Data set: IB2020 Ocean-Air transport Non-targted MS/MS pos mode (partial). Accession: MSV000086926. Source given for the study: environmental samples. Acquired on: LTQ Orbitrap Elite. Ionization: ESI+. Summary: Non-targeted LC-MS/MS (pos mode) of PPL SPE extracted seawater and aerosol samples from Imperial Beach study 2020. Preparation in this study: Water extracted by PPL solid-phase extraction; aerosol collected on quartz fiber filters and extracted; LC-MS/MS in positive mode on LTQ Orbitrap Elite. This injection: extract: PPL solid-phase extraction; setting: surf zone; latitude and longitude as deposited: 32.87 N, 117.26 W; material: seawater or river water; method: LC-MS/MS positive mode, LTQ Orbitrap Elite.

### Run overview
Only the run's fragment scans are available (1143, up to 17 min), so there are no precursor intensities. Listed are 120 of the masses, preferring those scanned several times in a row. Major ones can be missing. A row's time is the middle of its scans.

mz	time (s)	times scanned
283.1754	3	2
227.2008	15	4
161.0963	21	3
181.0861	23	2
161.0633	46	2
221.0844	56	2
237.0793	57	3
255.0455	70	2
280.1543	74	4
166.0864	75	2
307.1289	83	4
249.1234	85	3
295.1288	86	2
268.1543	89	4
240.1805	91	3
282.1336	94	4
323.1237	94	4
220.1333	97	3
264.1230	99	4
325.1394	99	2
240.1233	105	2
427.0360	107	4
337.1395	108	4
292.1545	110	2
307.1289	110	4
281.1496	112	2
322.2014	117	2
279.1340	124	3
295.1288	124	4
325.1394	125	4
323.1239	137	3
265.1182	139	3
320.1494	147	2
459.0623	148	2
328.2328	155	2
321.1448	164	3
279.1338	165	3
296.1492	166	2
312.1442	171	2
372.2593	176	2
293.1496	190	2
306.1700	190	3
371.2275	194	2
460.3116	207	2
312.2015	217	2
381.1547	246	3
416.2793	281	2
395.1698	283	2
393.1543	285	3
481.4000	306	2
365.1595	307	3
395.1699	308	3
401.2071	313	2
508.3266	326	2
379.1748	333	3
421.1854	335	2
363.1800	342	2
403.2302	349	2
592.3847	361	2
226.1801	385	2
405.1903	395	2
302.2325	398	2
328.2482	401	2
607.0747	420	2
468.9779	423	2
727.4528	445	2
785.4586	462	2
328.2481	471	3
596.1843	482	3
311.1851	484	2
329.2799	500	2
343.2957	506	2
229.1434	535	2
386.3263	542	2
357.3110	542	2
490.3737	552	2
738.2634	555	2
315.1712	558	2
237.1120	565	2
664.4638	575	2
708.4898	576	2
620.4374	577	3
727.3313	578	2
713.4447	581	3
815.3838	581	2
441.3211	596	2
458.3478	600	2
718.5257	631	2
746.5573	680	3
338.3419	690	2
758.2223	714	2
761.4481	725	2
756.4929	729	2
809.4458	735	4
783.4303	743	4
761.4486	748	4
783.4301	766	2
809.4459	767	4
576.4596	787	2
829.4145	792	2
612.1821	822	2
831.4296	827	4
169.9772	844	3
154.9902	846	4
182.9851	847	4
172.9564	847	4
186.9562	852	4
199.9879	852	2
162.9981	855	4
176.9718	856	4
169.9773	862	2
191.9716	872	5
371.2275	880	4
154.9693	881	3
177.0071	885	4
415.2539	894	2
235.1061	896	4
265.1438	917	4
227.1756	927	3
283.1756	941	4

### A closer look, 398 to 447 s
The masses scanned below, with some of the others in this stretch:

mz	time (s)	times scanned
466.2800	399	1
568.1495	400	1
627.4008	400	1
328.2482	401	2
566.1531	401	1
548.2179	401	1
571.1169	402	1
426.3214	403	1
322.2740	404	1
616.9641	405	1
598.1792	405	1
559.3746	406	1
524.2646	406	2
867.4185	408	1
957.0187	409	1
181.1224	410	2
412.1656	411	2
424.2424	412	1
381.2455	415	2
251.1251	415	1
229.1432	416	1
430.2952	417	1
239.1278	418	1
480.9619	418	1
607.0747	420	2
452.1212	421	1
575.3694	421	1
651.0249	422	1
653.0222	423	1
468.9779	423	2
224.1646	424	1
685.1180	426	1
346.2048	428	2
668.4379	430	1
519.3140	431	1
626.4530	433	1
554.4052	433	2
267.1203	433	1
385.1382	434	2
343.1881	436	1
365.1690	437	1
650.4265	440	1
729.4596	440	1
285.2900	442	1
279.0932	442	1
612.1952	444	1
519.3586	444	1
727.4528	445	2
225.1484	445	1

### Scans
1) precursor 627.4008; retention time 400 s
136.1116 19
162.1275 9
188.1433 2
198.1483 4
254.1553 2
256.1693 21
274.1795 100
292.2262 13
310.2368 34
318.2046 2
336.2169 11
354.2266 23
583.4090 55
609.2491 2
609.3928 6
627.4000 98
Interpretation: Ion C36H55N2O7+, likely [M+H]+ of C36H54N2O7; structure open. (p = 0.84).
Peaks:
136.1116 C9H14N+
162.1275 C11H16N+
198.1483 C11H20NO2+
256.1693 C17H22NO+
274.1795 C17H24NO2+
292.2262 C18H30NO2+
310.2368 C18H32NO3+
354.2266 C19H32NO5+
583.4090 C35H55N2O5+ (loss of CO2)
627.4000 C36H55N2O7+ (precursor)

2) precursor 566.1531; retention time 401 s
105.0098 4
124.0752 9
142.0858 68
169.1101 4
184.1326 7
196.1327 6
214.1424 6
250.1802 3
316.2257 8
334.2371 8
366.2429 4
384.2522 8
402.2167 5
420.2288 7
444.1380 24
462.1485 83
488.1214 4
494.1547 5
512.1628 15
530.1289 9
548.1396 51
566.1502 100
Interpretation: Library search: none. Formula: undetermined. Mass differences fit H2O to 548.1396, 2 H2O to 530.1289. Small ions: 142.0858 C7H12NO2+, 124.0752 C7H10NO+.

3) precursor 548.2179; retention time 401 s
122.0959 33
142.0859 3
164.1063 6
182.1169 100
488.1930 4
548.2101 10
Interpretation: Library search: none. Tentative formulas, best first: C20H38NO16+ 0.62; C33H30N3O5+ 0.18; C24H40NO9P2+ 0.14. Under C20H38NO16+: fragments: 182.1169 C10H16NO2+, 164.1063 C10H14NO+.

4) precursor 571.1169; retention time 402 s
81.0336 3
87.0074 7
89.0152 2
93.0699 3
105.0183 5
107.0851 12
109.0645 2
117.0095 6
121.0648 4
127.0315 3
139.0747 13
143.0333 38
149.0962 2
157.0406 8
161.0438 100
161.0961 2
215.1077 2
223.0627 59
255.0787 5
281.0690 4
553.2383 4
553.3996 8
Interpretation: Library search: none. Formula: undetermined. Small ions: 161.0438 C6H9O5+, 143.0333 C6H7O4+, 107.0851 C8H11+, 105.0183 C3H5O4+, 87.0074 C3H3O3+.

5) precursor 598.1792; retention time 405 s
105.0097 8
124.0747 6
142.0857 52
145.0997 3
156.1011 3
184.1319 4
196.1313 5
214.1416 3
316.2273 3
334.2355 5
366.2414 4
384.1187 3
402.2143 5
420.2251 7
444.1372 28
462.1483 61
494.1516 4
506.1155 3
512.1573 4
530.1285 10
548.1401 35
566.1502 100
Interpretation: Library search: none. Formula: undetermined. Mass differences fit CH4O to 566.1502. Small ions: 142.0857 C7H12NO2+.

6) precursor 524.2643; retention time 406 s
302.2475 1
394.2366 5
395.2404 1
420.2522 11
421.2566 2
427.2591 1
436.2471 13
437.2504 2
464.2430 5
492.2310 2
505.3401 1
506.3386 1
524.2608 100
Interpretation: Best ion formula, uncertain: C30H38NO7+. (p = 0.69).
Peaks:
394.2366 C25H32NO3+ (loss of C5H6O4)
420.2522 C27H34NO3+ (loss of C3H4O4)
436.2471 C27H34NO4+ (loss of C3H4O3)
524.2608 C30H38NO7+ (precursor)

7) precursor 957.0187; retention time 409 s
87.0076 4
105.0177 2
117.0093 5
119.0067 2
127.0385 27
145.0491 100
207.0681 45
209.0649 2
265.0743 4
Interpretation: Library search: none. Formula: undetermined. Small ions: 145.0491 C6H9O4+, 127.0385 C6H7O3+.

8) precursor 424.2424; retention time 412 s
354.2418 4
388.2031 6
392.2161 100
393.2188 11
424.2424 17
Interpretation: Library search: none. Tentative formulas, best first: C23H39NO2PS+ 0.12.

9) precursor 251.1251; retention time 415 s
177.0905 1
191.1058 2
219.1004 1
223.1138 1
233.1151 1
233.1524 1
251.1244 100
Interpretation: Ion C12H20NaO4+, likely [M+Na]+ of C12H20O4; structure open.

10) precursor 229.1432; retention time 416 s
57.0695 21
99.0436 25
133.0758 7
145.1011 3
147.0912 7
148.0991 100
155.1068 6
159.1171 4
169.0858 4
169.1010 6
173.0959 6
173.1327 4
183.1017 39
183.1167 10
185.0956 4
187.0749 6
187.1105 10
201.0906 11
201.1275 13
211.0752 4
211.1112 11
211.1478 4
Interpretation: Appears at about the same time as scan 9, and the two masses fit one molecule, C12H20O4, as [M+Na]+ there and [M+H]+ here. So this ion is probably C12H21O4+.

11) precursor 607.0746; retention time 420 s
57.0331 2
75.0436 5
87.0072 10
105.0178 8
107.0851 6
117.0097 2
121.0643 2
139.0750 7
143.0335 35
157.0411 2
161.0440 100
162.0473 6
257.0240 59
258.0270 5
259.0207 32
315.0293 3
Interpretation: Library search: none. Formula: undetermined. Small ions: 161.0440 C6H9O5+, 143.0335 C6H7O4+, 139.0750 C8H11O2+, 107.0851 C8H11+, 105.0178 C3H5O4+, 87.0072 C3H3O3+, 75.0436 C3H7O2+.

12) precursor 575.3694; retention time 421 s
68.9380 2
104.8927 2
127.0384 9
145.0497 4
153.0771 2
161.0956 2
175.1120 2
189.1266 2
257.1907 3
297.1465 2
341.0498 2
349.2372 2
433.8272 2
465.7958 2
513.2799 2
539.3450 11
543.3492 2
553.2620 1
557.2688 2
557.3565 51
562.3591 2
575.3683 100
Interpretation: Ion C32H51N2O7+, likely [M+H]+ of C32H50N2O7; structure open. This scan alone may not settle the call. (p = 0.74).
Peaks:
127.0384 C6H7O3+
145.0497 C6H9O4+
161.0956 C11H13O+
539.3450 C32H47N2O5+ (loss of 2 H2O)
557.3565 C32H49N2O6+ (loss of H2O)
575.3683 C32H51N2O7+ (precursor)

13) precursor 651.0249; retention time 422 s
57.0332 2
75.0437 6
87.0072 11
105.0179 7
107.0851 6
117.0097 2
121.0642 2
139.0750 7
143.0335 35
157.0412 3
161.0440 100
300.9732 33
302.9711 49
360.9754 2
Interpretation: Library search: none. Formula: undetermined. Small ions: 161.0440 C6H9O5+, 143.0335 C6H7O4+, 139.0750 C8H11O2+, 107.0851 C8H11+, 105.0179 C3H5O4+, 87.0072 C3H3O3+, 75.0437 C3H7O2+.

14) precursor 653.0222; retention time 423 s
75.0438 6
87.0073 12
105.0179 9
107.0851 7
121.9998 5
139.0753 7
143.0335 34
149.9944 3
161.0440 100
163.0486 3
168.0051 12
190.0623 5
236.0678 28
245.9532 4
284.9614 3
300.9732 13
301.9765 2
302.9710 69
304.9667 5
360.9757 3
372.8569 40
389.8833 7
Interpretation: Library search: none. Formula: undetermined. Small ions: 161.0440 C6H9O5+, 143.0335 C6H7O4+, 139.0753 C8H11O2+, 107.0851 C8H11+, 105.0179 C3H5O4+, 87.0073 C3H3O3+, 75.0438 C3H7O2+.

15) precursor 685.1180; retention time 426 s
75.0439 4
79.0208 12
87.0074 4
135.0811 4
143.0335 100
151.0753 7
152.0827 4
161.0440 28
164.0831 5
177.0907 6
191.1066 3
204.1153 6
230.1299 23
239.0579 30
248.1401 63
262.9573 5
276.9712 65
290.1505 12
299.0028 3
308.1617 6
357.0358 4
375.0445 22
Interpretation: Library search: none. Formula: undetermined. Small ions: 161.0440 C6H9O5+, 143.0335 C6H7O4+.

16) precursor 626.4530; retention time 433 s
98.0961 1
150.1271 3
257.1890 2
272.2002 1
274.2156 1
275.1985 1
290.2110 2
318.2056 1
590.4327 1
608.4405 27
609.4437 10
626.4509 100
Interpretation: Best ion formula, uncertain: C37H60N3O5+. (p = 0.69).
Peaks:
150.1271 C10H16N+
257.1890 C18H25O+
272.2002 C18H26NO+
274.2156 C18H28NO+
290.2110 C18H28NO2+
318.2056 C19H28NO3+
608.4405 C37H58N3O4+ (loss of H2O)
626.4509 C37H60N3O5+ (precursor)

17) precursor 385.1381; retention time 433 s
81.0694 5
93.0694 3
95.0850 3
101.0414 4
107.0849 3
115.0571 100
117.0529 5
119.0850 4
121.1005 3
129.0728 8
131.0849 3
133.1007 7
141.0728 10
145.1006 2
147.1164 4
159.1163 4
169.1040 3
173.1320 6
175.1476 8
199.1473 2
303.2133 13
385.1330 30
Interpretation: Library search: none. Formula: undetermined. Small ions: 173.1320 C13H17+, 133.1007 C10H13+, 81.0694 C6H9+.

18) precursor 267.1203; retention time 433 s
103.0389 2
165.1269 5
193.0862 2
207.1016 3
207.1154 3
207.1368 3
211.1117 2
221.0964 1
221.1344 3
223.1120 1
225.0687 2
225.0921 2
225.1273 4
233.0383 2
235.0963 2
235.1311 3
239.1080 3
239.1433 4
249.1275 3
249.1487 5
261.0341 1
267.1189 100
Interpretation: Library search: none. Formula: undetermined. Small ions: 165.1269 C11H17O+, 103.0389 C4H7O3+.

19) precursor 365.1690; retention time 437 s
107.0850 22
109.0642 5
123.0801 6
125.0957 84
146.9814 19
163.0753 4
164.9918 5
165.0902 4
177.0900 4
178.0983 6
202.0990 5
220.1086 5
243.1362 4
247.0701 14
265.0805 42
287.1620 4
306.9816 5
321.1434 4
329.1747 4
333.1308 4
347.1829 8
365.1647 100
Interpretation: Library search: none. Formula: undetermined. Small ions: 125.0957 C8H13O+, 123.0801 C8H11O+, 109.0642 C7H9O+, 107.0850 C8H11+.

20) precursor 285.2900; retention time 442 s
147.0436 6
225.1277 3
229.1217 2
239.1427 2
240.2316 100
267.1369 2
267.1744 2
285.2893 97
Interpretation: Tentatively N-[3-(Dimethylamino)propyl]dodecanamide, CCCCCCCCCCCC(=O)NCCCN(C)C or a related isomer (C17H36N2O, [M+H]+). (p = 0.66). Likely class: Fatty Acyls.
Peaks:
240.2316 C15H30NO+ (loss of C2H7N)
285.2893 C17H37N2O+ (precursor)

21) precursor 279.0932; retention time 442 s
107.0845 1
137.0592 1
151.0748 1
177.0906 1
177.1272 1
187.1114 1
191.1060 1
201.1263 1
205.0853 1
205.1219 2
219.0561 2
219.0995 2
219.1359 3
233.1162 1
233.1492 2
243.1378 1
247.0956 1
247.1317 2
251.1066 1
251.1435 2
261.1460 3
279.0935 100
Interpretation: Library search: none. Formula: undetermined. Small ions: 151.0748 C9H11O2+, 137.0592 C8H9O2+.

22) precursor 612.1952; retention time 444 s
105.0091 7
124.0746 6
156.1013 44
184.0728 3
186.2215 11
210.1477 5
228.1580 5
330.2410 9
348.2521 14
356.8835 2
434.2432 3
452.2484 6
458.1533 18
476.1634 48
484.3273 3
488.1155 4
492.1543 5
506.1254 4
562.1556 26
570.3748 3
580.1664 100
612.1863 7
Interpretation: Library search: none. Formula: undetermined. Mass differences fit CH4O to 580.1664. Small ions: 156.1013 C8H14NO2+.

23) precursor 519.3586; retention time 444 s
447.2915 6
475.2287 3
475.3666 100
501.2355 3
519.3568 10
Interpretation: Best ion formula, uncertain: C33H47N2O3+. (p = 0.86).
Peaks:
475.3666 C32H47N2O+ (loss of CO2)
519.3568 C33H47N2O3+ (precursor)

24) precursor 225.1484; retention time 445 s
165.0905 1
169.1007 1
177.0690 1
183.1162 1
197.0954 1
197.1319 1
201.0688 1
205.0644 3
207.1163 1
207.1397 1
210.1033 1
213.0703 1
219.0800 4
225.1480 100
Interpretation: Ion formula C13H21O3+; adduct and structure open. This scan alone may not settle the call.

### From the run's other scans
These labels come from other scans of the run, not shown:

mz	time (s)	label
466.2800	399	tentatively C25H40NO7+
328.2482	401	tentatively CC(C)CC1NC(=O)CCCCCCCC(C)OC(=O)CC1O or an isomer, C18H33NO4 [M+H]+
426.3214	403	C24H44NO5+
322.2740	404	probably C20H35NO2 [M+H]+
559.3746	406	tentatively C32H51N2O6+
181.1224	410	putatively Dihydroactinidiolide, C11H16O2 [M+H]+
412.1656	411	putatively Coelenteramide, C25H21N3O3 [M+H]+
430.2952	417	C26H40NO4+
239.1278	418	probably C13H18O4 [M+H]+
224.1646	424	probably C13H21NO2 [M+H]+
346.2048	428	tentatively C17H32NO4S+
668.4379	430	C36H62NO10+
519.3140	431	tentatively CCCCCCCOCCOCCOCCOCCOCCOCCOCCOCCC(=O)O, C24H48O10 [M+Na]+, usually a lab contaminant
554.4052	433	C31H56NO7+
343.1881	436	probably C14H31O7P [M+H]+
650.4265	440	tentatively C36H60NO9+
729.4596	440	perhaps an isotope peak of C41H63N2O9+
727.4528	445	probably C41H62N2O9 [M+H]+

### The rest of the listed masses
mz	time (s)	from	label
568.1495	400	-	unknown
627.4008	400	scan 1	probably C36H54N2O7 [M+H]+
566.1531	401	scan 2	unknown
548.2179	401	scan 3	unknown
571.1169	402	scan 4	unknown
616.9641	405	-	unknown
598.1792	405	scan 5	unknown
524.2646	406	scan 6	tentatively C30H38NO7+
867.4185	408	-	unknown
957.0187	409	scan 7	unknown
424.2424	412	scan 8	unknown
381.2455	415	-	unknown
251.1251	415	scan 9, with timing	probably [M+Na]+ of the molecule that gives 229.1432 (C12H20O4)
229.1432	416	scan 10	probably C12H20O4 [M+H]+
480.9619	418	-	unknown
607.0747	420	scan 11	unknown
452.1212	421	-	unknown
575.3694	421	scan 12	probably C32H50N2O7 [M+H]+
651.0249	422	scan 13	unknown
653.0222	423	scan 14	unknown
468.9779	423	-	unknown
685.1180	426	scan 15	unknown
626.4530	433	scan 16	tentatively C37H60N3O5+
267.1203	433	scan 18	unknown
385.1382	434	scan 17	unknown
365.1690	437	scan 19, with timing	probably [M+Na]+ of the molecule that gives 343.1881 (C14H31O7P)
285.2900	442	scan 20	tentatively N-[3-(Dimethylamino)propyl]dodecanamide or an isomer, C17H36N2O [M+H]+, usually a lab contaminant
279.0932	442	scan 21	unknown
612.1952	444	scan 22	unknown
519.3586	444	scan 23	tentatively C33H47N2O3+
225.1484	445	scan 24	probably C13H21O3+

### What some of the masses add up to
- At 416 s, 2 masses probably come from one molecule, C12H20O4: 229.1432 [M+H]+ and 251.1251 [M+Na]+.
- At 436 s, 2 masses probably come from one molecule, C14H31O7P: 343.1881 [M+H]+ and 365.1690 [M+Na]+.